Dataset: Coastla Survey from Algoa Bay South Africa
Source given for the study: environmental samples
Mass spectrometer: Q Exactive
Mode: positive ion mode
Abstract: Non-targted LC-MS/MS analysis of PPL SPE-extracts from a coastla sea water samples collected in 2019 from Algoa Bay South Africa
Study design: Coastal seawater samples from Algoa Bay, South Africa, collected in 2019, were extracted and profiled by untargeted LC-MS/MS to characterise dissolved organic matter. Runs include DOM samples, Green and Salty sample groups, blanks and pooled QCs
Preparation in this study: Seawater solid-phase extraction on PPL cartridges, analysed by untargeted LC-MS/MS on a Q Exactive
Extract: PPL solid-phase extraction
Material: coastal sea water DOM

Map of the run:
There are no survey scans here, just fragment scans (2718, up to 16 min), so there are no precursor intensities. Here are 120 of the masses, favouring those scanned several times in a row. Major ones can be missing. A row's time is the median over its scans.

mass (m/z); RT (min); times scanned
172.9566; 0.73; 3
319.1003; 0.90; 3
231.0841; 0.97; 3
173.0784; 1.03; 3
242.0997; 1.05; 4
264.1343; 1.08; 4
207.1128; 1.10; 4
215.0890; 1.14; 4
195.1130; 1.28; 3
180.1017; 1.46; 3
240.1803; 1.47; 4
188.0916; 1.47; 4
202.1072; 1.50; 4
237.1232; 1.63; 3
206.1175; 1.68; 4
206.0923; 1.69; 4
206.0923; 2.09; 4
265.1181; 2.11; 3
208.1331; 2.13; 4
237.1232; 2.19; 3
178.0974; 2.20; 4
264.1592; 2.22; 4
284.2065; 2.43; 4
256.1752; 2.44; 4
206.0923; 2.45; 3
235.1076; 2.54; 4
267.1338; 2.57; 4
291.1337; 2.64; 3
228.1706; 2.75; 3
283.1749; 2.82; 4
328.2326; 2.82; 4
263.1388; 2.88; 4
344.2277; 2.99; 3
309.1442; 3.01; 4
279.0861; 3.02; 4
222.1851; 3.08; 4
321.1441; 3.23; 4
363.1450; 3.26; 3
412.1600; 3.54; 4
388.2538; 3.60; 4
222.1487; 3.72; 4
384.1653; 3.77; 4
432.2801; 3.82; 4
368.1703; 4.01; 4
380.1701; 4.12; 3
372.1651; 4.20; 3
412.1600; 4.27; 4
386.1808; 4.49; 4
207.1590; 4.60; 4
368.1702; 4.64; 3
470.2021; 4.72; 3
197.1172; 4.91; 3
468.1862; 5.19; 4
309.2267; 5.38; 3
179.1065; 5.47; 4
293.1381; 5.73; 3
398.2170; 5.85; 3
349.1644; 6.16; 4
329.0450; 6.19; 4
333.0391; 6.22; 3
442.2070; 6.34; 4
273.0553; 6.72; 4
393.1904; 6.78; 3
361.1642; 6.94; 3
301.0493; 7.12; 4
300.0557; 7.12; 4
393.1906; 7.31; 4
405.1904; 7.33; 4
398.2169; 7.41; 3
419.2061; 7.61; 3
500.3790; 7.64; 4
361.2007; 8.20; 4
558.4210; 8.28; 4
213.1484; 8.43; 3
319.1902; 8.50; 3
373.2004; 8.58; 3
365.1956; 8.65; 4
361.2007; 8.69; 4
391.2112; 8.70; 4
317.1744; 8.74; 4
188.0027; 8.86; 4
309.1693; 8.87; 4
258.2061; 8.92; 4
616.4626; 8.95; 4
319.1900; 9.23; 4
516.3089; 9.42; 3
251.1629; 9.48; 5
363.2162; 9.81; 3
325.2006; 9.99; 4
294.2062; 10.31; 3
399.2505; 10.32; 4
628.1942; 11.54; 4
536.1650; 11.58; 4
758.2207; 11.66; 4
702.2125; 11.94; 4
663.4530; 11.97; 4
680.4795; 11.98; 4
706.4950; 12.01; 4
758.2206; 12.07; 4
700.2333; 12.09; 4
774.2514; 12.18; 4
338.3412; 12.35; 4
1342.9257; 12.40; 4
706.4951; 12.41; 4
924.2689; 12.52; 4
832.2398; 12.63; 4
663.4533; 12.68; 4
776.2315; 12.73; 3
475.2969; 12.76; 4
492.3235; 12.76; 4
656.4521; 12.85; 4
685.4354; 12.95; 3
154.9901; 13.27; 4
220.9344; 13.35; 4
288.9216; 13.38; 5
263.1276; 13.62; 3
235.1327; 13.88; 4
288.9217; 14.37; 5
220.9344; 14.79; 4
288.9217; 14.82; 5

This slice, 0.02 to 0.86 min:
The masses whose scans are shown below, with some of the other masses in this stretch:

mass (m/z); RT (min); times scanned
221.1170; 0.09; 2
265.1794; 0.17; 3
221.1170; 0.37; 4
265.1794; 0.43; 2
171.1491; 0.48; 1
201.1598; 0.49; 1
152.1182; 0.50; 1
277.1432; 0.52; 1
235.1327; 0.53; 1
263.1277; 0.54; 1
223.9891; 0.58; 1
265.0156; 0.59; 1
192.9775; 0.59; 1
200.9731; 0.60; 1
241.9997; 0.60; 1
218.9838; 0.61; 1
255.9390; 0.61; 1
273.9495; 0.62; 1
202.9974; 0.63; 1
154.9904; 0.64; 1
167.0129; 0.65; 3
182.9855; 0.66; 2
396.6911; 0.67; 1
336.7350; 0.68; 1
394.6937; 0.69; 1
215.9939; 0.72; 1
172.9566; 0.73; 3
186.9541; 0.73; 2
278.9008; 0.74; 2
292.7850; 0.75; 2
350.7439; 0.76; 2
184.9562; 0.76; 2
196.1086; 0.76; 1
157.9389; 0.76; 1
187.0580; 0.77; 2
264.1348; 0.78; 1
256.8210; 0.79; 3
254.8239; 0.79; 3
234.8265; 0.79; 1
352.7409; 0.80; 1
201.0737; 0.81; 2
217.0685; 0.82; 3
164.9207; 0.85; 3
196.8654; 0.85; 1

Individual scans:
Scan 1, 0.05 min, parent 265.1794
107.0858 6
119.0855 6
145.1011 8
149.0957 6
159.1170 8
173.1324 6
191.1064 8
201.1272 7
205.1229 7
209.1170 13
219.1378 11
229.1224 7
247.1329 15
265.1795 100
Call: Tentative composition C16H25O3+. (p = 0.89).
Assigned peaks:
265.1795 precursor
219.1378 C14H19O2+ (C2H6O lost)
209.1170 C12H17O3+ (C4H8 lost)
205.1229 C13H17O2+ (C3H8O lost)
201.1272 C14H17O+
191.1064 C12H15O2+ (C4H10O lost)
173.1324 C13H17+ (C3H8O3 lost)
119.0855 C9H11+ (C7H14O3 lost)
107.0858 C8H11+ (C8H14O3 lost)

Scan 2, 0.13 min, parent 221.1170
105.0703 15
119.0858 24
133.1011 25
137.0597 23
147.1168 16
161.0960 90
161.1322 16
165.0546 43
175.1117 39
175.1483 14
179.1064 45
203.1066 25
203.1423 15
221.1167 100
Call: Likely formula C13H16O3 ([M+H]+, ion C13H17O3+). (p = 0.76).
Ranked candidates for C13H16O3 [M+H]+:
CC(=O)C=CC12OC1(C)C=CC(=O)C2(C)C: 0.14
7-tert-butyl-1-oxaspiro[4.5]deca-6,9-diene-2,8-dione, CC(C)(C)C1=CC2(C=CC1=O)CCC(=O)O2: 0.05
other: 0.81
Assigned peaks:
221.1167 precursor
203.1066 C13H15O2+ (H2O lost)
179.1064 C11H15O2+ (C2H2O lost)
175.1117 C12H15O+ (CH2O2 lost)
165.0546 C9H9O3+ (C4H8 lost)
147.1168 C11H15+ (C2H2O3 lost)
137.0597 C8H9O2+ (C5H8O lost)
119.0858 C9H11+ (C4H6O3 lost)
105.0703 C8H9+ (C5H8O3 lost)

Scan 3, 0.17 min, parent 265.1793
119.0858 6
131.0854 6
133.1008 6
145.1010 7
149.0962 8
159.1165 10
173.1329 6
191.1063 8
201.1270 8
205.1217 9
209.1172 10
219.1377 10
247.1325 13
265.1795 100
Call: Composition C16H25O3+; not identified further. (p = 0.90).
Assigned peaks:
265.1795 precursor
219.1377 C14H19O2+ (C2H6O lost)
209.1172 C12H17O3+ (C4H8 lost)
205.1217 C13H17O2+ (C3H8O lost)
201.1270 C14H17O+
191.1063 C12H15O2+ (C4H10O lost)
173.1329 C13H17+ (C3H8O3 lost)
131.0854 C10H11+ (C6H14O3 lost)
119.0858 C9H11+ (C7H14O3 lost)

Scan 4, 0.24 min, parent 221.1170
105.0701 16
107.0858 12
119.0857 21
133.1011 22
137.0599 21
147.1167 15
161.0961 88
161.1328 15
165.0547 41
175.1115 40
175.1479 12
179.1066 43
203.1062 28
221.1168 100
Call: Likely formula C13H16O3 ([M+H]+, ion C13H17O3+). (p = 0.77).
Ranked candidates for C13H16O3 [M+H]+:
CC(=O)C=CC12OC1(C)C=CC(=O)C2(C)C: 0.14
7-tert-butyl-1-oxaspiro[4.5]deca-6,9-diene-2,8-dione, CC(C)(C)C1=CC2(C=CC1=O)CCC(=O)O2: 0.05
other: 0.81
Assigned peaks:
221.1168 precursor
203.1062 C13H15O2+ (H2O lost)
179.1066 C11H15O2+ (C2H2O lost)
175.1115 C12H15O+ (CH2O2 lost)
165.0547 C9H9O3+ (C4H8 lost)
147.1167 C11H15+ (C2H2O3 lost)
137.0599 C8H9O2+ (C5H8O lost)
119.0857 C9H11+ (C4H6O3 lost)
107.0858 C8H11+ (C5H6O3 lost)
105.0701 C8H9+ (C5H8O3 lost)

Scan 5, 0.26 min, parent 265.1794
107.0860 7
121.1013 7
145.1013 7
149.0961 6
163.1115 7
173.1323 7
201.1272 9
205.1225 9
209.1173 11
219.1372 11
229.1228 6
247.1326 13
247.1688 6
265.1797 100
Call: Composition C16H25O3+; not identified further. (p = 0.99).
Assigned peaks:
265.1797 precursor
247.1688 C16H23O2+ (H2O lost)
219.1372 C14H19O2+ (C2H6O lost)
209.1173 C12H17O3+ (C4H8 lost)
205.1225 C13H17O2+ (C3H8O lost)
201.1272 C14H17O+
173.1323 C13H17+ (C3H8O3 lost)
163.1115 C11H15O+ (C5H10O2 lost)
107.0860 C8H11+ (C8H14O3 lost)

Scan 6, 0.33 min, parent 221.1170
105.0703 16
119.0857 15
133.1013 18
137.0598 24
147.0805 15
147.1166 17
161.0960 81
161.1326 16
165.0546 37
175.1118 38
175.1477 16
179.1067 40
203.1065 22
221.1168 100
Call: Likely formula C13H16O3 ([M+H]+, ion C13H17O3+). (p = 0.76).
Ranked candidates for C13H16O3 [M+H]+:
CC(=O)C=CC12OC1(C)C=CC(=O)C2(C)C: 0.14
7-tert-butyl-1-oxaspiro[4.5]deca-6,9-diene-2,8-dione, CC(C)(C)C1=CC2(C=CC1=O)CCC(=O)O2: 0.05
other: 0.81
Assigned peaks:
221.1168 precursor
203.1065 C13H15O2+ (H2O lost)
179.1067 C11H15O2+ (C2H2O lost)
175.1118 C12H15O+ (CH2O2 lost)
165.0546 C9H9O3+ (C4H8 lost)
147.1166 C11H15+ (C2H2O3 lost)
147.0805 C10H11O+ (C3H6O2 lost)
137.0598 C8H9O2+ (C5H8O lost)
119.0857 C9H11+ (C4H6O3 lost)
105.0703 C8H9+ (C5H8O3 lost)

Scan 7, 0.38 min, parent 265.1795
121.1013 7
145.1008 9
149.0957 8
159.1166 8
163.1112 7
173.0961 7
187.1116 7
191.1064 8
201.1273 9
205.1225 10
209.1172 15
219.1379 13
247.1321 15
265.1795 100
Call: Composition C16H25O3+; not identified further. (p = 0.90).
Assigned peaks:
265.1795 precursor
219.1379 C14H19O2+ (C2H6O lost)
209.1172 C12H17O3+ (C4H8 lost)
205.1225 C13H17O2+ (C3H8O lost)
201.1273 C14H17O+
191.1064 C12H15O2+ (C4H10O lost)
187.1116 C13H15O+
163.1112 C11H15O+ (C5H10O2 lost)

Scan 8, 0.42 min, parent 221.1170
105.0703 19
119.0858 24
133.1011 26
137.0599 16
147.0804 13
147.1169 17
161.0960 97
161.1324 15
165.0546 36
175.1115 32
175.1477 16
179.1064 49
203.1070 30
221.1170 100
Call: Likely formula C13H16O3 ([M+H]+, ion C13H17O3+). (p = 0.76).
Ranked candidates for C13H16O3 [M+H]+:
CC(=O)C=CC12OC1(C)C=CC(=O)C2(C)C: 0.14
7-tert-butyl-1-oxaspiro[4.5]deca-6,9-diene-2,8-dione, CC(C)(C)C1=CC2(C=CC1=O)CCC(=O)O2: 0.05
other: 0.81
Assigned peaks:
221.1170 precursor
203.1070 C13H15O2+ (H2O lost)
179.1064 C11H15O2+ (C2H2O lost)
175.1115 C12H15O+ (CH2O2 lost)
165.0546 C9H9O3+ (C4H8 lost)
147.1169 C11H15+ (C2H2O3 lost)
147.0804 C10H11O+ (C3H6O2 lost)
137.0599 C8H9O2+ (C5H8O lost)
119.0858 C9H11+ (C4H6O3 lost)
105.0703 C8H9+ (C5H8O3 lost)

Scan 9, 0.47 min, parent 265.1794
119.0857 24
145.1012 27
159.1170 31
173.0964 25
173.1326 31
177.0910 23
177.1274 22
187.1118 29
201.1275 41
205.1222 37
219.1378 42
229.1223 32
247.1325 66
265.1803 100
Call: Composition C16H25O3+; not identified further. (p = 0.99).
Assigned peaks:
265.1803 precursor
219.1378 C14H19O2+ (C2H6O lost)
205.1222 C13H17O2+ (C3H8O lost)
201.1275 C14H17O+
187.1118 C13H15O+
177.1274 C12H17O+ (C4H8O2 lost)
177.0910 C11H13O2+ (C5H12O lost)
173.1326 C13H17+ (C3H8O3 lost)
119.0857 C9H11+ (C7H14O3 lost)

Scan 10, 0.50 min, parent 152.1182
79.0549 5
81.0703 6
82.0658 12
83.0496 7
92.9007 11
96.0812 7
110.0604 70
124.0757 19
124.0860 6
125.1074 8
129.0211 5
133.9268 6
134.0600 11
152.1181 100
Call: Composition C8H14N3+; not identified further. A better scan would help confirm this.

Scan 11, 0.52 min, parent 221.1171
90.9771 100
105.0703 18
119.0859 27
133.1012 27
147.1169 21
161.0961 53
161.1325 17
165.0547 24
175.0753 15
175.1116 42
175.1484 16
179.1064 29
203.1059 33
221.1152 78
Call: Losses from the precursor: H2O to 203.1059, C2H2O to 179.1064, CH2O2 to 175.1116, C4H8 to 165.0547. Small ions: 161.1325 C12H17+, 147.1169 C11H15+, 119.0859 C9H11+, 105.0703 C8H9+.

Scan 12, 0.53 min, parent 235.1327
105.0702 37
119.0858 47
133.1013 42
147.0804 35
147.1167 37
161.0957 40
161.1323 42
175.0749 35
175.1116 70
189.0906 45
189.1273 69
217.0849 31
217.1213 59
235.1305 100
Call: Losses from the precursor: H2O to 217.1213, CH2O2 to 189.1273, C2H6O to 189.0906, C2H4O2 to 175.1116. Small ions: 161.1323 C12H17+, 147.1167 C11H15+, 119.0858 C9H11+, 105.0702 C8H9+.

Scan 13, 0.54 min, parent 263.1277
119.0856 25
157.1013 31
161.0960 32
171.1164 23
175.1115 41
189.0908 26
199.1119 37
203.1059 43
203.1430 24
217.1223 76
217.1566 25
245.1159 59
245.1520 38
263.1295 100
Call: Losses from the precursor: CH2O2 to 217.1223, C2H4O2 to 203.1059, CH2O2 + H2O to 199.1119. Small ions: 171.1164 C13H15+, 157.1013 C12H13+, 119.0856 C9H11+.

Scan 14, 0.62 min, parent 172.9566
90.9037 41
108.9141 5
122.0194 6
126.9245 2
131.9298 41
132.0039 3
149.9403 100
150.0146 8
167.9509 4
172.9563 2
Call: Likely inorganic or metal-containing ion. (p = 0.80)

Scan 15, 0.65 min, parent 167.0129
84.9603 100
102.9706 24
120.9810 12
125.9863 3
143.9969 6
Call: Likely inorganic or metal-containing ion. (p = 0.80)

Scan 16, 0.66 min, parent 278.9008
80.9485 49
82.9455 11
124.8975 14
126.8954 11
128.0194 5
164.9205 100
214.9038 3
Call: Likely inorganic or metal-containing ion. (p = 0.80)

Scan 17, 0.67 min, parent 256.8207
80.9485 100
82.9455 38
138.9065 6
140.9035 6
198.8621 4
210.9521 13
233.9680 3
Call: Likely inorganic or metal-containing ion. (p = 0.80)

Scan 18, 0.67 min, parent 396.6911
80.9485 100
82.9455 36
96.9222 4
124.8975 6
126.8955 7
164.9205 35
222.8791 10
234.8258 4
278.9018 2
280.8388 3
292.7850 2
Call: Likely inorganic or metal-containing ion. (p = 0.80)

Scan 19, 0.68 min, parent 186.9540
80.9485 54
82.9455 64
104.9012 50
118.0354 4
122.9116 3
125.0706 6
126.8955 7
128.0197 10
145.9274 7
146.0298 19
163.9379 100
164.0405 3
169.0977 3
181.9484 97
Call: Likely inorganic or metal-containing ion. A better scan would help confirm this. (p = 0.78)

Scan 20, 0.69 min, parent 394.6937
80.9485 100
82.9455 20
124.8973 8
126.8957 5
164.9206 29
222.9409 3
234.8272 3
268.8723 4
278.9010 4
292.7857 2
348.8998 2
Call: Likely inorganic or metal-containing ion. (p = 0.80)

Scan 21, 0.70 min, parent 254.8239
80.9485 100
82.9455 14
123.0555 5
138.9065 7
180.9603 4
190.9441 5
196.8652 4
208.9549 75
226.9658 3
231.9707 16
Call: Likely inorganic or metal-containing ion. (p = 0.80)

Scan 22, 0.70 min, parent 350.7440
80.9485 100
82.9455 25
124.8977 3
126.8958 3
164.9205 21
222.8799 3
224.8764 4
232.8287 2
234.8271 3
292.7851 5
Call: Likely inorganic or metal-containing ion. (p = 0.80)

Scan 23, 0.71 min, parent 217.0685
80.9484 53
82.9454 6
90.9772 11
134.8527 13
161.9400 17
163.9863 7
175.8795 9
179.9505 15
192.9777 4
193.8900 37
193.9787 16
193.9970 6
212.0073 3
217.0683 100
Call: Likely inorganic or metal-containing ion. A better scan would help confirm this. (p = 0.78)

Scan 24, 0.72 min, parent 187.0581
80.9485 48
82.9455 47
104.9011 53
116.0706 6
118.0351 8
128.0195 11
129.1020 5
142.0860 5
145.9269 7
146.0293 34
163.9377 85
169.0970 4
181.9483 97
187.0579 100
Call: Tentative composition C6H12NaO5+. The call may need more than this one scan. Much of the strong signal is not assigned to this ion.

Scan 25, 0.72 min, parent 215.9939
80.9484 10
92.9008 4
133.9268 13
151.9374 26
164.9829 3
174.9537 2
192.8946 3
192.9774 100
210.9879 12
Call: Likely inorganic or metal-containing ion. (p = 0.80)

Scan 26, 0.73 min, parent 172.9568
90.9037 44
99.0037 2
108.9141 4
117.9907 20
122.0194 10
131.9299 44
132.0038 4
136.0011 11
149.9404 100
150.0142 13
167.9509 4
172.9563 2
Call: Likely inorganic or metal-containing ion. (p = 0.80)

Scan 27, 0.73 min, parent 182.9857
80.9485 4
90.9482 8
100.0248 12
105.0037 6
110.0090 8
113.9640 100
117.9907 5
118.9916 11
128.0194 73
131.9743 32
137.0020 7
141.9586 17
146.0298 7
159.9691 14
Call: Likely inorganic or metal-containing ion. A better scan would help confirm this. (p = 0.75)

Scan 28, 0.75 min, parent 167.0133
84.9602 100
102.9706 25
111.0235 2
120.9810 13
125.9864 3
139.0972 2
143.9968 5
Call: Likely inorganic or metal-containing ion. (p = 0.80)

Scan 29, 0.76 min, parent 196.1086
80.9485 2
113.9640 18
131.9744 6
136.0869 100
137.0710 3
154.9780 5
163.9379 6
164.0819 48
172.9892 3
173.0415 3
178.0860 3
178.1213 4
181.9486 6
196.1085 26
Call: Tentative composition C9H14N3O2+. The call may need more than this one scan. (p = 0.72).
Assigned peaks:
196.1085 precursor
164.0819 C8H10N3O+ (CH4O lost)
136.0869 C7H10N3+ (C2H4O2 lost)

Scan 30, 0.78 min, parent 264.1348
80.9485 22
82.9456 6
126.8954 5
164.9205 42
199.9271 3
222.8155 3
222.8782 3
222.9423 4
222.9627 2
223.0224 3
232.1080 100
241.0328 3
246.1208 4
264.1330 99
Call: Tentative composition C13H18N3O3+. A better scan would help confirm this. (p = 0.84).
Assigned peaks:
264.1330 precursor
232.1080 C12H14N3O2+ (CH4O lost)

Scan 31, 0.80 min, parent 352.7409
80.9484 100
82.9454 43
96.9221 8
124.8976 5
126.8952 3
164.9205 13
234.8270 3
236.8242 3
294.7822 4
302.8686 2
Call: Likely inorganic or metal-containing ion. (p = 0.80)

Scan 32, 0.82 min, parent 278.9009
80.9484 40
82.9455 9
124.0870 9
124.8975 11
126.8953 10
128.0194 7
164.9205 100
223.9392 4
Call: Likely inorganic or metal-containing ion. (p = 0.80)

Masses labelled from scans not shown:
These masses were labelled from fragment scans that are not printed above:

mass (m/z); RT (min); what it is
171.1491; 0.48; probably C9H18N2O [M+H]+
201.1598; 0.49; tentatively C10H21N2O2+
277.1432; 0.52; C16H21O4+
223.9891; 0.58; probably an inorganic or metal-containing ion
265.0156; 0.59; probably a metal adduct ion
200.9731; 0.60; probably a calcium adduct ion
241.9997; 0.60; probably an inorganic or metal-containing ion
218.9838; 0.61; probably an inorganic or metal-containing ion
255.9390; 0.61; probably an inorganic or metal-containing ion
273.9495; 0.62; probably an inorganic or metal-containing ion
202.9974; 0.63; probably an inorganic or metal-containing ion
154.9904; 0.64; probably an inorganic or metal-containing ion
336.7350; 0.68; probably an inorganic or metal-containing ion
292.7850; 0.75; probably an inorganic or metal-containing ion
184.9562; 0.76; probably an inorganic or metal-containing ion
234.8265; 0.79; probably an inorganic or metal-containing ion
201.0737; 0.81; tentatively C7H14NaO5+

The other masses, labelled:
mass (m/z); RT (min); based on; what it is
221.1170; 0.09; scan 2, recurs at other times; probably C13H16O3 [M+H]+ (perhaps background, or a peak's tail)
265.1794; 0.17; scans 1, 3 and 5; tentatively C16H25O3+
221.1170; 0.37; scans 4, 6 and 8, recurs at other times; probably C13H16O3 [M+H]+ (perhaps background, or a peak's tail)
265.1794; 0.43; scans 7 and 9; C16H25O3+
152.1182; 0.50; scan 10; probably C8H14N3+
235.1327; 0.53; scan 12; not assigned
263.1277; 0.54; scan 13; not assigned
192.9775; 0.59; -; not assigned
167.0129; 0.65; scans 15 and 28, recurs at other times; probably an inorganic or metal-containing ion (perhaps background, or a peak's tail)
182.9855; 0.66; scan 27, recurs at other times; probably an inorganic or metal-containing ion (perhaps background, or a peak's tail)
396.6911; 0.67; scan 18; probably an inorganic or metal-containing ion
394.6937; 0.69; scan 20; probably an inorganic or metal-containing ion
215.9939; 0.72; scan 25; probably an inorganic or metal-containing ion
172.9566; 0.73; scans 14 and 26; probably an inorganic or metal-containing ion
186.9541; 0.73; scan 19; probably an inorganic or metal-containing ion
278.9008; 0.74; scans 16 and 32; probably an inorganic or metal-containing ion
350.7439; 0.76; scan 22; probably an inorganic or metal-containing ion
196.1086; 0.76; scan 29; tentatively C9H14N3O2+
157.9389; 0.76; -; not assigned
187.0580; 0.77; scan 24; tentatively C6H12NaO5+ (the spectrum may be mixed)
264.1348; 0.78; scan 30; tentatively C13H18N3O3+
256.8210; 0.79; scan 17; probably an inorganic or metal-containing ion
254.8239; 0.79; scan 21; probably an inorganic or metal-containing ion
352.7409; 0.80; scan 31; probably an inorganic or metal-containing ion
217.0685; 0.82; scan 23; probably an inorganic or metal-containing ion
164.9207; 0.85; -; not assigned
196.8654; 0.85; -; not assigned